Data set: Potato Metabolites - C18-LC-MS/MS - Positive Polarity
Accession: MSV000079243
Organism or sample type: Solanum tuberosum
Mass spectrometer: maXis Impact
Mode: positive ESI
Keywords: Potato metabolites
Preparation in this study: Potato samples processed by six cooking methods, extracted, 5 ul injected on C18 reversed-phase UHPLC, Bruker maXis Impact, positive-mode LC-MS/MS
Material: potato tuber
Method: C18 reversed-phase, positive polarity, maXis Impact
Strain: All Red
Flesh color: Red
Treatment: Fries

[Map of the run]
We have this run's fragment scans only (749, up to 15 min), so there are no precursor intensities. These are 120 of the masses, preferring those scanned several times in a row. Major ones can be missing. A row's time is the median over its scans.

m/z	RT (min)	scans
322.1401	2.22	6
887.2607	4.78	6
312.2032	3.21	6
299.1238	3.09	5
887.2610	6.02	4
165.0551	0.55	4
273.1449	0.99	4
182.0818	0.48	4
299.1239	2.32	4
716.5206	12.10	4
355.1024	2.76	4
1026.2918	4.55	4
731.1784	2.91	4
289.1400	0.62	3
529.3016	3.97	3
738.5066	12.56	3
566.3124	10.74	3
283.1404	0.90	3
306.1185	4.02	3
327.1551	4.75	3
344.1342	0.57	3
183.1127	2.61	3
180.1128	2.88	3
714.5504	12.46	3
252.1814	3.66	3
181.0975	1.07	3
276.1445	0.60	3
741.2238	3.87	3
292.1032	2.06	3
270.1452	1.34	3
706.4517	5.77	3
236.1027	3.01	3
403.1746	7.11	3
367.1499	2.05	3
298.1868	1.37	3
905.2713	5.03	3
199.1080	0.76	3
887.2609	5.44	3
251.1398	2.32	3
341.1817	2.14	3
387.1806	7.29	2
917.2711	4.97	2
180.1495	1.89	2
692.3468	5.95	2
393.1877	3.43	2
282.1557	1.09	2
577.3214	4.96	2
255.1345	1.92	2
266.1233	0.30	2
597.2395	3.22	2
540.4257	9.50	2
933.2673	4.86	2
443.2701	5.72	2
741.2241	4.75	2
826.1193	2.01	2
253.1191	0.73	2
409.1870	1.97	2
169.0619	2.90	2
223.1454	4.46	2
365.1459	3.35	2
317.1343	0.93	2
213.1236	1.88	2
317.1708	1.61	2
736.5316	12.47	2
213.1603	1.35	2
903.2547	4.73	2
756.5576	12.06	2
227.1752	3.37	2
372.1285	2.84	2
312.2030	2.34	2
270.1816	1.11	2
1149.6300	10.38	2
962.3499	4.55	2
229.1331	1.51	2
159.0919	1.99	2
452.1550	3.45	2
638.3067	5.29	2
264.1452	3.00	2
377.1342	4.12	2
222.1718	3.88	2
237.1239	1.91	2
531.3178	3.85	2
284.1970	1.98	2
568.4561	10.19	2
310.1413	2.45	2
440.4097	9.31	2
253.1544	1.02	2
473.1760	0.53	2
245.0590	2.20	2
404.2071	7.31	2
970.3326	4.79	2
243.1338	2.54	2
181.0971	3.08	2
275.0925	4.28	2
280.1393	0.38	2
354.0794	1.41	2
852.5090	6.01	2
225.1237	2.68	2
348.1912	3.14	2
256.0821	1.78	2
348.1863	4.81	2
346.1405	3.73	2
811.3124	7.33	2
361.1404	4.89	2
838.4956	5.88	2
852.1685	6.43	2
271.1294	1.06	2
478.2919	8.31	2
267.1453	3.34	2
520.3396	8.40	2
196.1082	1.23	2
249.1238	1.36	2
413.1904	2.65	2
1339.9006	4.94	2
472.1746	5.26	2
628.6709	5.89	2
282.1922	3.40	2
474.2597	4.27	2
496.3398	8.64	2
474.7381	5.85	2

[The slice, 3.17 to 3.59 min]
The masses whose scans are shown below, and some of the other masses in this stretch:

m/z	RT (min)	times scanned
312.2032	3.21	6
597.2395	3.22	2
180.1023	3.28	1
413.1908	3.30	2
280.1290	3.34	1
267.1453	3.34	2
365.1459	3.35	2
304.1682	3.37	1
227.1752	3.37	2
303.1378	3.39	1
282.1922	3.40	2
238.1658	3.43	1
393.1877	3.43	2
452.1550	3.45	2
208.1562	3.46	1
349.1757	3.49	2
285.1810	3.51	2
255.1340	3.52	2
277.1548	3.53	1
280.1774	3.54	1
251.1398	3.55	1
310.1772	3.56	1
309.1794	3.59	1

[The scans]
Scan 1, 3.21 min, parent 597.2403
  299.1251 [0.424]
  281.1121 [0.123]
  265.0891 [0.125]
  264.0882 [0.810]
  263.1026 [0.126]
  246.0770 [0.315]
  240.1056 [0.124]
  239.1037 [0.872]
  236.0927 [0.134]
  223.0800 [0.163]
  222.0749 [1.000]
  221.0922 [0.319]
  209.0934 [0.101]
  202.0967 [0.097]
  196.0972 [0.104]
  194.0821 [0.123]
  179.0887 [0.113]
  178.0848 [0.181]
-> Ion formula probably C26H37N4O12+.
Peak formulas, by exact mass:
299.1251 = C13H19N2O6+
281.1121 = C13H17N2O5+
264.0882 = C13H14NO5+
263.1026 = C13H15N2O4+
246.0770 = C13H12NO4+
239.1037 = C11H15N2O4+
236.0927 = C12H14NO4+
221.0922 = C11H13N2O3+
209.0934 = C10H13N2O3+
202.0967 = C11H12N3O+
196.0972 = C10H14NO3+
194.0821 = C10H12NO3+

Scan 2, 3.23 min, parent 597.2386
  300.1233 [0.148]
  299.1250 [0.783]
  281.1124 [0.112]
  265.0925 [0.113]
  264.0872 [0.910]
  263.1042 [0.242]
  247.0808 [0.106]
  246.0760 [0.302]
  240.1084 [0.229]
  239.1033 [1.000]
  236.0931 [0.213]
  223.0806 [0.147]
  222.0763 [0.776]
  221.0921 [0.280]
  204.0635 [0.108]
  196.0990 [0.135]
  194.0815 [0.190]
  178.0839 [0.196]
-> Ion formula probably C26H37N4O12+.
Peak formulas, by exact mass:
300.1233 = C17H18NO4+
299.1250 = C13H19N2O6+
281.1124 = C13H17N2O5+
264.0872 = C13H14NO5+
263.1042 = C13H15N2O4+
246.0760 = C13H12NO4+
239.1033 = C11H15N2O4+
236.0931 = C12H14NO4+
222.0763 = C11H12NO4+
221.0921 = C11H13N2O3+
196.0990 = C13H12N2+•
194.0815 = C10H12NO3+

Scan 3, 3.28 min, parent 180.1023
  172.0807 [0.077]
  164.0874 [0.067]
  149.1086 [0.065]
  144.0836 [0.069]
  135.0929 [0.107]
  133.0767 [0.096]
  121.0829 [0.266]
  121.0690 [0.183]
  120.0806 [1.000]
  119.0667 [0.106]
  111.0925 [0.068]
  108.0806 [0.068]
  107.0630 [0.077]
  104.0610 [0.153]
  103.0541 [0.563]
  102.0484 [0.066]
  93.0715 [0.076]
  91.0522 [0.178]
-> Ion C10H14NO2+, likely [M+H]+ of C10H13NO2; structure open.
Peak formulas, by exact mass:
120.0806 = C8H10N+ (loss of C2H4O2)
108.0806 = C7H10N+ (loss of C3H4O2)
104.0610 = C8H8+•
103.0541 = C8H7+ (loss of C2H7NO2)
Ranked candidates for C10H13NO2 [M+H]+:
Methyl l-phenylalaninate, COC(=O)C(N)Cc1ccccc1, p=0.10
other, p=0.90

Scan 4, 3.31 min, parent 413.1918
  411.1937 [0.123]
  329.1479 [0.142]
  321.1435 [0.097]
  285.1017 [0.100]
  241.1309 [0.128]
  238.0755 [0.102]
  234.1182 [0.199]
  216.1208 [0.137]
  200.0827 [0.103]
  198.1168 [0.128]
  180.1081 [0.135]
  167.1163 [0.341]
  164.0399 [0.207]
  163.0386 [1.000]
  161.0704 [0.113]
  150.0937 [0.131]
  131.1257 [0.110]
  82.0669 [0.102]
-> Ion formula probably C19H29N2O8+. This scan alone may not settle the call.

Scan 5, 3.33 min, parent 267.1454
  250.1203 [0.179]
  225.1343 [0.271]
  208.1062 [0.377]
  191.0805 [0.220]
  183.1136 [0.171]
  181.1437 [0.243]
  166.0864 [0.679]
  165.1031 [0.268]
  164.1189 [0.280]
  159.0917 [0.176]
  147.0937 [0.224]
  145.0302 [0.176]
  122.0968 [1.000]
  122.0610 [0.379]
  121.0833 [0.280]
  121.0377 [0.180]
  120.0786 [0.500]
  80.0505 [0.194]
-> Ion C12H19N4O3+, likely [M+H]+ of C12H18N4O3; structure open. This scan alone may not settle the call.
Peak formulas, by exact mass:
250.1203 = C12H16N3O3+ (loss of NH3)
225.1343 = C10H17N4O2+ (loss of C2H2O)
191.0805 = C10H11N2O2+ (loss of C2H8N2O)
183.1136 = C9H15N2O2+ (loss of C3H4N2O)
181.1437 = C9H17N4+ (loss of C3H2O3)
166.0864 = C9H12NO2+ (loss of C3H7N3O)
165.1031 = C9H13N2O+ (loss of C3H6N2O2)
164.1189 = C9H14N3+ (loss of C3H5NO3)
159.0917 = C10H11N2+ (loss of C2H8N2O3)
122.0968 = C8H12N+ (loss of C4H7N3O3)
122.0610 = C7H8NO+ (loss of C5H11N3O2)
80.0505 = C5H6N+ (loss of C7H13N3O3)

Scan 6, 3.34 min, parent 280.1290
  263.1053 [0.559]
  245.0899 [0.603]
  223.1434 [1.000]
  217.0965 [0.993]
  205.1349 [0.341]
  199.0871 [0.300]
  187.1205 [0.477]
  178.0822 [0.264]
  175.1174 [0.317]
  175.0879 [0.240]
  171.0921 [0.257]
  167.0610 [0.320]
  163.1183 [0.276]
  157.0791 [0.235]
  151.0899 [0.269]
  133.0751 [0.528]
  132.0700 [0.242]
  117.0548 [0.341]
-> Ion formula probably C13H18N3O4+. The call may need more than this one scan.

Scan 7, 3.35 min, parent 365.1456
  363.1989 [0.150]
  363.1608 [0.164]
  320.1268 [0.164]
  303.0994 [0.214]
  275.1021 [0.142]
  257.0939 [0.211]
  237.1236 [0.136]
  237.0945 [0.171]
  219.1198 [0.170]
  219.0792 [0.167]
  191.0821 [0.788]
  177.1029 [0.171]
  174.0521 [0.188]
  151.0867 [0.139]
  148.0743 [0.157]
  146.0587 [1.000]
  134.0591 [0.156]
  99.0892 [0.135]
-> Formula candidates: C16H21N4O6+ 0.15.

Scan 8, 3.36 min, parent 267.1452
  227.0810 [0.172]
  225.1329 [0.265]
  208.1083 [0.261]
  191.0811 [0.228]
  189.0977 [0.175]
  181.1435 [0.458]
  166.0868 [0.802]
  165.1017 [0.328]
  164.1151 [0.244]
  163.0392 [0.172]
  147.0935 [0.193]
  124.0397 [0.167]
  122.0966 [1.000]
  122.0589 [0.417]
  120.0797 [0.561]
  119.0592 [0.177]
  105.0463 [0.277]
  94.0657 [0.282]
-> Ion C12H19N4O3+, likely [M+H]+ of C12H18N4O3; structure open.
Peak formulas, by exact mass:
225.1329 = C10H17N4O2+ (loss of C2H2O)
208.1083 = C10H14N3O2+ (loss of C2H5NO)
191.0811 = C10H11N2O2+ (loss of C2H8N2O)
189.0977 = C6H13N4O3+ (loss of C6H6)
181.1435 = C9H17N4+ (loss of C3H2O3)
166.0868 = C9H12NO2+ (loss of C3H7N3O)
165.1017 = C9H13N2O+ (loss of C3H6N2O2)
163.0392 = C9H7O3+ (loss of C3H12N4)
124.0397 = C6H6NO2+ (loss of C6H13N3O)
122.0966 = C8H12N+ (loss of C4H7N3O3)
120.0797 = C8H10N+ (loss of C4H9N3O3)
119.0592 = C7H7N2+ (loss of C5H12N2O3)
94.0657 = C6H8N+ (loss of C6H11N3O3)

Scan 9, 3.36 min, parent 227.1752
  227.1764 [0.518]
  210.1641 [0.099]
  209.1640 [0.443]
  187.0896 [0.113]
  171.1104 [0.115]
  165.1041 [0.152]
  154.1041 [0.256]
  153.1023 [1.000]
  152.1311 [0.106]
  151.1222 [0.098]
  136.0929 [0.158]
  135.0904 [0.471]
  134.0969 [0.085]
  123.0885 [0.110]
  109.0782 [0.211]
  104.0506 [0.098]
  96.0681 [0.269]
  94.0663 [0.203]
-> Ion C12H23N2O2+, likely [M+H]+ of C12H22N2O2; structure open. This scan alone may not settle the call.
Peak formulas, by exact mass:
227.1764 = C12H23N2O2+ (precursor)
209.1640 = C12H21N2O+ (loss of H2O)
153.1023 = C8H13N2O+ (loss of C4H10O)
151.1222 = C9H15N2+ (loss of C3H8O2)
134.0969 = C9H12N+
104.0506 = C7H6N+
94.0663 = C6H8N+ (loss of C6H15NO2)

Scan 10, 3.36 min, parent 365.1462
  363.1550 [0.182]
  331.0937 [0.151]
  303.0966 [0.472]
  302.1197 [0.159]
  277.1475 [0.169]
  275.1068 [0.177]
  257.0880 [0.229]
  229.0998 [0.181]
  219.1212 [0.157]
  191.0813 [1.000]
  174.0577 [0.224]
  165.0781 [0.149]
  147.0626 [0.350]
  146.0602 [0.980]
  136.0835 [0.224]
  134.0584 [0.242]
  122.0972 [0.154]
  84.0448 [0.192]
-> Fragments with one fitting formula: 122.0972 C8H12N+, 84.0448 C4H6NO+.

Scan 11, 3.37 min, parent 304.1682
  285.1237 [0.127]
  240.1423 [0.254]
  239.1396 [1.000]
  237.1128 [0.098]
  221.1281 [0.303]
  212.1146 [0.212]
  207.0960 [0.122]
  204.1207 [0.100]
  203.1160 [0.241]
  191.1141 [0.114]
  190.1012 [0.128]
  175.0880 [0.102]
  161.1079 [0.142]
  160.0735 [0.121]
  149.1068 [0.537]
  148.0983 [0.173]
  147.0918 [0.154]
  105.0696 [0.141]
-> Fragments with one fitting formula: 105.0696 C8H9+. Formula candidates: C13H26N3O3S+ 0.11.

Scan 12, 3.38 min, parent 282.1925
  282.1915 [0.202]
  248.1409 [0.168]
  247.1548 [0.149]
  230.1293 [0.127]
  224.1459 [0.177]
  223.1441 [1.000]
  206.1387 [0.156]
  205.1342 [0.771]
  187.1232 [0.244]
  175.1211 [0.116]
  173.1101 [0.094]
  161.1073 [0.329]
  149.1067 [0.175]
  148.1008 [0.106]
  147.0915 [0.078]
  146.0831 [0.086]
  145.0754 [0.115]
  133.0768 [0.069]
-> Ion formula probably C13H24N5O2+.
Peak formulas, by exact mass:
282.1915 = C13H24N5O2+ (precursor)
247.1548 = C13H19N4O+ (loss of H2O + NH3)
223.1441 = C12H19N2O2+ (loss of CH5N3)
205.1342 = C12H17N2O+ (loss of CH7N3O)
187.1232 = C12H15N2+
161.1073 = C10H13N2+ (loss of C3H11N3O2)
149.1067 = C9H13N2+ (loss of C4H11N3O2)
147.0915 = C9H11N2+ (loss of C4H13N3O2)
145.0754 = C9H9N2+
133.0768 = C8H9N2+ (loss of C5H15N3O2)

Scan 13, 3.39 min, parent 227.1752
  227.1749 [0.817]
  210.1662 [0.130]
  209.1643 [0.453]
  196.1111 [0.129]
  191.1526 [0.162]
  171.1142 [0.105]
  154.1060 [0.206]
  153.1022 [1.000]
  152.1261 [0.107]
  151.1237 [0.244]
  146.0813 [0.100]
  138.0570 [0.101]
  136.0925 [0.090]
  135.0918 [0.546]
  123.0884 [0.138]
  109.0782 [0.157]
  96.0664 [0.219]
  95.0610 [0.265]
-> Ion formula probably C12H23N2O2+. This scan alone may not settle the call.

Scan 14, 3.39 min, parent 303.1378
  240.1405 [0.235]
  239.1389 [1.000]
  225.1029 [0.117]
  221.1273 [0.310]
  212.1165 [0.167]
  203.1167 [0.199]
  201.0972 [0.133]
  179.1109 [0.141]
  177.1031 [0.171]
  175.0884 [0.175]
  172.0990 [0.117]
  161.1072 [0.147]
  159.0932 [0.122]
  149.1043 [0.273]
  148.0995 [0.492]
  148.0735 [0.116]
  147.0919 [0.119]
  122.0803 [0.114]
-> Fragments with one fitting formula: 161.1072 C10H13N2+, 122.0803 C4H12NO3+. Formula candidates: C13H23N2O4S+ 0.08.

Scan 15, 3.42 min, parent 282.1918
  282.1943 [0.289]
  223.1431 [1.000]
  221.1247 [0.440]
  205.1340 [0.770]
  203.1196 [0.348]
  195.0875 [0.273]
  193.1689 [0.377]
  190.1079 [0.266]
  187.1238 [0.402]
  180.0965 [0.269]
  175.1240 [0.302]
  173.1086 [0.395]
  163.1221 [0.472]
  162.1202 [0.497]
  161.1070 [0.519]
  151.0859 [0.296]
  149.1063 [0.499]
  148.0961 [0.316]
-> Fragments with one fitting formula: 161.1070 C10H13N2+, 148.0961 C6H14NO3+.

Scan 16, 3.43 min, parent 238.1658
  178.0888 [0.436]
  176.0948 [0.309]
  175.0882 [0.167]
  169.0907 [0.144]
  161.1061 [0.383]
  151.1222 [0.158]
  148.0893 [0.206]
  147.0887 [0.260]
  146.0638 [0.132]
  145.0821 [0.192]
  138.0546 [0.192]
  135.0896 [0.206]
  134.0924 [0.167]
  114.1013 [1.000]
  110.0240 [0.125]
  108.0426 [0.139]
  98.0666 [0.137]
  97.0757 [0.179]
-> Fragments with one fitting formula: 114.1013 C5H12N3+, 97.0757 C5H9N2+.

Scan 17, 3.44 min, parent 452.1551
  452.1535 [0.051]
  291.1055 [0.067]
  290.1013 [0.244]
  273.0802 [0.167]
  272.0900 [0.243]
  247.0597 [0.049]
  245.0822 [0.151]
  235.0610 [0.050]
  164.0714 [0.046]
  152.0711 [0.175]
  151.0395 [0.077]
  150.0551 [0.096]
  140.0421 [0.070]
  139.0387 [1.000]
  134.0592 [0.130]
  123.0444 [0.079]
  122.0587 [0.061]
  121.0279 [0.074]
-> Ion formula C21H26NO10+; adduct and structure open. Class: Flavonoids.
Peak formulas, by exact mass:
452.1535 = C21H26NO10+ (precursor)
290.1013 = C15H16NO5+ (loss of C6H10O5)
273.0802 = C8H17O10+ (loss of C13H9N)
272.0900 = C15H14NO4+ (loss of C6H12O6)
247.0597 = C13H11O5+
245.0822 = C14H13O4+
235.0610 = C12H11O5+
164.0714 = C9H10NO2+
152.0711 = C8H10NO2+
151.0395 = C8H7O3+
150.0551 = C8H8NO2+
139.0387 = C7H7O3+
134.0592 = C8H8NO+
123.0444 = C7H7O2+
121.0279 = C7H5O2+

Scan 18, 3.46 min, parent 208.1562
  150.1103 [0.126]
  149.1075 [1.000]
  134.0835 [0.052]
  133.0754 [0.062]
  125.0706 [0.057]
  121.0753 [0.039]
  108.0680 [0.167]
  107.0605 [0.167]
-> Ion C10H18N5+, likely [M+H]+ of C10H17N5; structure open.
Peak formulas, by exact mass:
149.1075 = C9H13N2+ (loss of CH5N3)
133.0754 = C8H9N2+ (loss of C2H9N3)
108.0680 = C6H8N2+•
107.0605 = C6H7N2+ (loss of C4H11N3)

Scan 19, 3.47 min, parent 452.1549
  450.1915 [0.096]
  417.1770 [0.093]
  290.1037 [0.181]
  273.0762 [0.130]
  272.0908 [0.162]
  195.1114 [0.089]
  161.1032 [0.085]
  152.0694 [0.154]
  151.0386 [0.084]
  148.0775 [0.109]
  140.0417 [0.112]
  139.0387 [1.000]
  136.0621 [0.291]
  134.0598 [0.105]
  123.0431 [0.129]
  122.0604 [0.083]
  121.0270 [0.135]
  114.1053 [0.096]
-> Ion formula probably C21H26NO10+.
Peak formulas, by exact mass:
290.1037 = C15H16NO5+ (loss of C6H10O5)
273.0762 = C15H13O5+ (loss of C6H13NO5)
272.0908 = C15H14NO4+ (loss of C6H12O6)
152.0694 = C8H10NO2+
151.0386 = C8H7O3+
139.0387 = C7H7O3+
134.0598 = C8H8NO+
123.0431 = C7H7O2+
122.0604 = C7H8NO+
Ranked candidates for C21H25NO10 [M+H]+:
Nc1cc(O)c2c(c1)OC(c1ccc(O)c(O)c1)C(OC1OC(CO)C(O)C(O)C1O)C2, p=0.14
other, p=0.86

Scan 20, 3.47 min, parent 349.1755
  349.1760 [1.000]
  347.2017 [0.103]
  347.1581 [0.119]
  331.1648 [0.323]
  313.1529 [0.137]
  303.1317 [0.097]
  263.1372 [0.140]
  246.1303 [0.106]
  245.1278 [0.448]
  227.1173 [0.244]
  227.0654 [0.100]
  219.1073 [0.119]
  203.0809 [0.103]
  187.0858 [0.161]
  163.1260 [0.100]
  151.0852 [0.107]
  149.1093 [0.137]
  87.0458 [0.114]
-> Ion C18H25N2O5+, likely [M+H]+ of C18H24N2O5; structure open.
Peak formulas, by exact mass:
349.1760 = C18H25N2O5+ (precursor)
331.1648 = C18H23N2O4+ (loss of H2O)
313.1529 = C18H21N2O3+ (loss of 2 H2O)
303.1317 = C16H19N2O4+ (loss of C2H6O)
263.1372 = C14H19N2O3+ (loss of C4H6O2)
245.1278 = C14H17N2O2+ (loss of C4H8O3)
227.1173 = C14H15N2O+ (loss of C4H10O4)
227.0654 = C9H11N2O5+ (loss of C9H14)
203.0809 = C11H11N2O2+ (loss of C7H14O3)
187.0858 = C11H11N2O+ (loss of C7H14O4)

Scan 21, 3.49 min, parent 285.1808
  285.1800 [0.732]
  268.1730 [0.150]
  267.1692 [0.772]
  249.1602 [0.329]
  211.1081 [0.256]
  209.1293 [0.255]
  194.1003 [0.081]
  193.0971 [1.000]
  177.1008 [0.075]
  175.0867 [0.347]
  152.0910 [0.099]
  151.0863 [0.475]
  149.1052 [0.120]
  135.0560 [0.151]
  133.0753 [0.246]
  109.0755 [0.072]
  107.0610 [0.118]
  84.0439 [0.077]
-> Ion formula probably C14H25N2O4+.
Peak formulas, by exact mass:
285.1800 = C14H25N2O4+ (precursor)
267.1692 = C14H23N2O3+ (loss of H2O)
249.1602 = C14H21N2O2+ (loss of 2 H2O)
211.1081 = C10H15N2O3+ (loss of C4H10O)
209.1293 = C11H17N2O2+ (loss of C3H8O2)
151.0863 = C8H11N2O+ (loss of C6H14O3)
135.0560 = C7H7N2O+
133.0753 = C8H9N2+
109.0755 = C6H9N2+ (loss of C8H16O4)
107.0610 = C6H7N2+ (loss of C8H18O4)
84.0439 = C4H6NO+

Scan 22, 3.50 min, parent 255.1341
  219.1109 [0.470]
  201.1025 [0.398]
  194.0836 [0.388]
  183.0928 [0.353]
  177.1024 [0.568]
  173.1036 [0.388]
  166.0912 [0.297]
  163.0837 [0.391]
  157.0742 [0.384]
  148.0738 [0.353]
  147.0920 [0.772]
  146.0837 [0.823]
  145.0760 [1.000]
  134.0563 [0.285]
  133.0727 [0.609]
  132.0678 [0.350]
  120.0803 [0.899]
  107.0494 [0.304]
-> Ion formula probably C12H19N2O4+. This scan alone may not settle the call.
Peak formulas, by exact mass:
201.1025 = C12H13N2O+ (loss of 3 H2O)
183.0928 = C12H11N2+
177.1024 = C10H13N2O+ (loss of C2H6O3)
147.0920 = C9H11N2+ (loss of C3H8O4)
146.0837 = C9H10N2+•
145.0760 = C9H9N2+
132.0678 = C8H8N2+•
120.0803 = C8H10N+ (loss of C4H9NO4)
107.0494 = C7H7O+ (loss of C5H12N2O3)

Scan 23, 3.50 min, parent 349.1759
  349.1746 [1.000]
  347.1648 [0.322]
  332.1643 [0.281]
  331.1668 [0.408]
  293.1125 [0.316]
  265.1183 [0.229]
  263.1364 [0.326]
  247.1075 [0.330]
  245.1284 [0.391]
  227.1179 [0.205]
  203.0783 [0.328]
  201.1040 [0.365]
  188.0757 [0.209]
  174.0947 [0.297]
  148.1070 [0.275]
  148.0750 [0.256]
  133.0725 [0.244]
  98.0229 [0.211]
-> Ion formula probably C18H25N2O5+.
Peak formulas, by exact mass:
349.1746 = C18H25N2O5+ (precursor)
331.1668 = C18H23N2O4+ (loss of H2O)
293.1125 = C14H17N2O5+ (loss of C4H8)
265.1183 = C13H17N2O4+ (loss of C5H8O)
247.1075 = C13H15N2O3+ (loss of C5H10O2)
245.1284 = C14H17N2O2+ (loss of C4H8O3)
227.1179 = C14H15N2O+ (loss of C4H10O4)
148.0750 = C9H10NO+
98.0229 = C4H4NO2+
Ranked candidates for C18H24N2O5 [M+H]+:
CC(=O)Nc1ccc(C2OCC(=O)N(C3CCOCC3)C2CO)cc1, p=0.15
Funebrine, CC1OC(=O)C(N=Cc2ccc(CO)n2C2C(=O)OC(C)C2C)C1C, p=0.04
other, p=0.81

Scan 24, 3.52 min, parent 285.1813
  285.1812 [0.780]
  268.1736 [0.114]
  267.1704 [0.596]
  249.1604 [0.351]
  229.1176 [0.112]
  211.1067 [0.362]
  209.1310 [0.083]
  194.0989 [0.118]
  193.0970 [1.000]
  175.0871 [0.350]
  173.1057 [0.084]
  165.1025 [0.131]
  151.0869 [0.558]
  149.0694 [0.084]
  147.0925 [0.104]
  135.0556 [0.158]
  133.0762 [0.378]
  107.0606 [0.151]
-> Ion formula probably C14H25N2O4+.
Peak formulas, by exact mass:
285.1812 = C14H25N2O4+ (precursor)
267.1704 = C14H23N2O3+ (loss of H2O)
249.1604 = C14H21N2O2+ (loss of 2 H2O)
229.1176 = C10H17N2O4+ (loss of C4H8)
211.1067 = C10H15N2O3+ (loss of C4H10O)
165.1025 = C9H13N2O+ (loss of C5H12O3)
151.0869 = C8H11N2O+ (loss of C6H14O3)
147.0925 = C9H11N2+
135.0556 = C7H7N2O+
133.0762 = C8H9N2+
107.0606 = C6H7N2+ (loss of C8H18O4)

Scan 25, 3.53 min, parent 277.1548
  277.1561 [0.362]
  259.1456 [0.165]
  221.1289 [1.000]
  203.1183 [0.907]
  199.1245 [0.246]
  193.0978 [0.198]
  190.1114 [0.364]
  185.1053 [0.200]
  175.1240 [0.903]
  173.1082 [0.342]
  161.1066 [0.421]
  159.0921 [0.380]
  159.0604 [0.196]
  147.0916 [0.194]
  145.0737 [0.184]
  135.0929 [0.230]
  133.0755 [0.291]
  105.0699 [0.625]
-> Ion formula probably C15H21N2O3+.
Peak formulas, by exact mass:
277.1561 = C15H21N2O3+ (precursor)
259.1456 = C15H19N2O2+ (loss of H2O)
221.1289 = C12H17N2O2+ (loss of C3H4O)
203.1183 = C12H15N2O+ (loss of C3H6O2)
199.1245 = C13H15N2+ (loss of C2H6O3)
193.0978 = C10H13N2O2+ (loss of C5H8O)
190.1114 = C11H14N2O+•
175.1240 = C11H15N2+ (loss of C4H6O3)
173.1082 = C11H13N2+ (loss of C4H8O3)
161.1066 = C10H13N2+ (loss of C5H8O3)
159.0921 = C10H11N2+ (loss of C5H10O3)
147.0916 = C9H11N2+ (loss of C6H10O3)
135.0929 = C8H11N2+ (loss of C7H10O3)
133.0755 = C8H9N2+ (loss of C7H12O3)
105.0699 = C8H9+ (loss of C7H12N2O3)

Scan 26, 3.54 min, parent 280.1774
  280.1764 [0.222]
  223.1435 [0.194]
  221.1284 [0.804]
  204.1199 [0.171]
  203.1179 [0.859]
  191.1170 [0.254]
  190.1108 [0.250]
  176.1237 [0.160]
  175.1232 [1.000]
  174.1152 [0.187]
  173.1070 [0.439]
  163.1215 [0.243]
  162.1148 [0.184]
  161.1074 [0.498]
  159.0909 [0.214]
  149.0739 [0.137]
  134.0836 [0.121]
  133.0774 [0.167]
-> Fragments with one fitting formula: 173.1070 C11H13N2+.

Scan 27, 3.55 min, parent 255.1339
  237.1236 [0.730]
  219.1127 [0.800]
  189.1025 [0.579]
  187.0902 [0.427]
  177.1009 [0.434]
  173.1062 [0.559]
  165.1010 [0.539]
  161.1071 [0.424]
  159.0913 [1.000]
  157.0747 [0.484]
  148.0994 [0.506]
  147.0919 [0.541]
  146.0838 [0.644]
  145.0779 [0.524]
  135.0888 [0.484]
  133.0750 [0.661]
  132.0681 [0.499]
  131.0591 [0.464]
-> Ion C12H19N2O4+, likely [M+H]+ of C12H18N2O4; structure open.
Peak formulas, by exact mass:
237.1236 = C12H17N2O3+ (loss of H2O)
219.1127 = C12H15N2O2+ (loss of 2 H2O)
189.1025 = C11H13N2O+
177.1009 = C10H13N2O+ (loss of C2H6O3)
173.1062 = C11H13N2+
165.1010 = C9H13N2O+ (loss of C3H6O3)
161.1071 = C10H13N2+ (loss of C2H6O4)
159.0913 = C10H11N2+
148.0994 = C9H12N2+•
147.0919 = C9H11N2+ (loss of C3H8O4)
146.0838 = C9H10N2+•
133.0750 = C8H9N2+ (loss of C4H10O4)
132.0681 = C8H8N2+•
131.0591 = C8H7N2+

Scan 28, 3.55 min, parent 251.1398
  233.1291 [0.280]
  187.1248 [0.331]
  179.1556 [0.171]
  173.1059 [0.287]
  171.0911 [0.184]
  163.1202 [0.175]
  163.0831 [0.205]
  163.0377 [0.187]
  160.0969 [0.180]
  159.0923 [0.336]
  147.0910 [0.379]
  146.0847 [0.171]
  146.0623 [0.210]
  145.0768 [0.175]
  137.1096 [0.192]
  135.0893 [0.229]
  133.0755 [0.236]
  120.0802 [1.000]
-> Ion C13H19N2O3+, likely [M+H]+ of C13H18N2O3; structure open.
Peak formulas, by exact mass:
233.1291 = C13H17N2O2+ (loss of H2O)
179.1556 = C11H19N2+ (loss of C2O3)
171.0911 = C11H11N2+
163.0377 = C9H7O3+ (loss of C4H12N2)
160.0969 = C7H14NO3+ (loss of C6H5N)
159.0923 = C10H11N2+ (loss of C3H8O3)
147.0910 = C9H11N2+ (loss of C4H8O3)
146.0847 = C9H10N2+•
145.0768 = C9H9N2+ (loss of C4H10O3)
133.0755 = C8H9N2+ (loss of C5H10O3)
120.0802 = C8H10N+ (loss of C5H9NO3)

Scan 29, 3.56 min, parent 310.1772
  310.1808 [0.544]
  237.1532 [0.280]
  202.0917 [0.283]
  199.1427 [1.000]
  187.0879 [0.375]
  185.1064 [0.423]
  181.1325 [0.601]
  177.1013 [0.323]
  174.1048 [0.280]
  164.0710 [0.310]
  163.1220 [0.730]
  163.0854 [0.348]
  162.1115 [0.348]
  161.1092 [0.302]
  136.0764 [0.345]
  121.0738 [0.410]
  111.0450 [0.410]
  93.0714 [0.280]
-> Fragments with one fitting formula: 136.0764 C8H10NO+, 111.0450 C6H7O2+.

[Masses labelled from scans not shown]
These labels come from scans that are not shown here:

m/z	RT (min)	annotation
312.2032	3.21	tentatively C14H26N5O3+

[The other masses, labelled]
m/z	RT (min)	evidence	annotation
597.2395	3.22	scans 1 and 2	tentatively C26H37N4O12+
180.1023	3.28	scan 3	probably C10H13NO2 [M+H]+
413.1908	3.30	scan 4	tentatively C19H29N2O8+
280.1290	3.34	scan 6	tentatively C13H18N3O4+
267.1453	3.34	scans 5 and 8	probably C12H18N4O3 [M+H]+
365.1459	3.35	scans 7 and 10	unlabelled
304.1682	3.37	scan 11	unlabelled
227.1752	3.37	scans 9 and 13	probably C12H22N2O2 [M+H]+
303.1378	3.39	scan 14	unlabelled
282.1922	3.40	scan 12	tentatively C13H24N5O2+
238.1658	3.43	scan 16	unlabelled
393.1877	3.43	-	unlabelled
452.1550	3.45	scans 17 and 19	C21H26NO10+
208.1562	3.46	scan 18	probably C10H17N5 [M+H]+
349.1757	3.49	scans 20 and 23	probably C18H24N2O5 [M+H]+
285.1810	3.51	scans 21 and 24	tentatively C14H25N2O4+
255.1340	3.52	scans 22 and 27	probably C12H18N2O4 [M+H]+
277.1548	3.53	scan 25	tentatively C15H21N2O3+
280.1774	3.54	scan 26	unlabelled
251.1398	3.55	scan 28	probably C13H18N2O3 [M+H]+
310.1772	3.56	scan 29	unlabelled
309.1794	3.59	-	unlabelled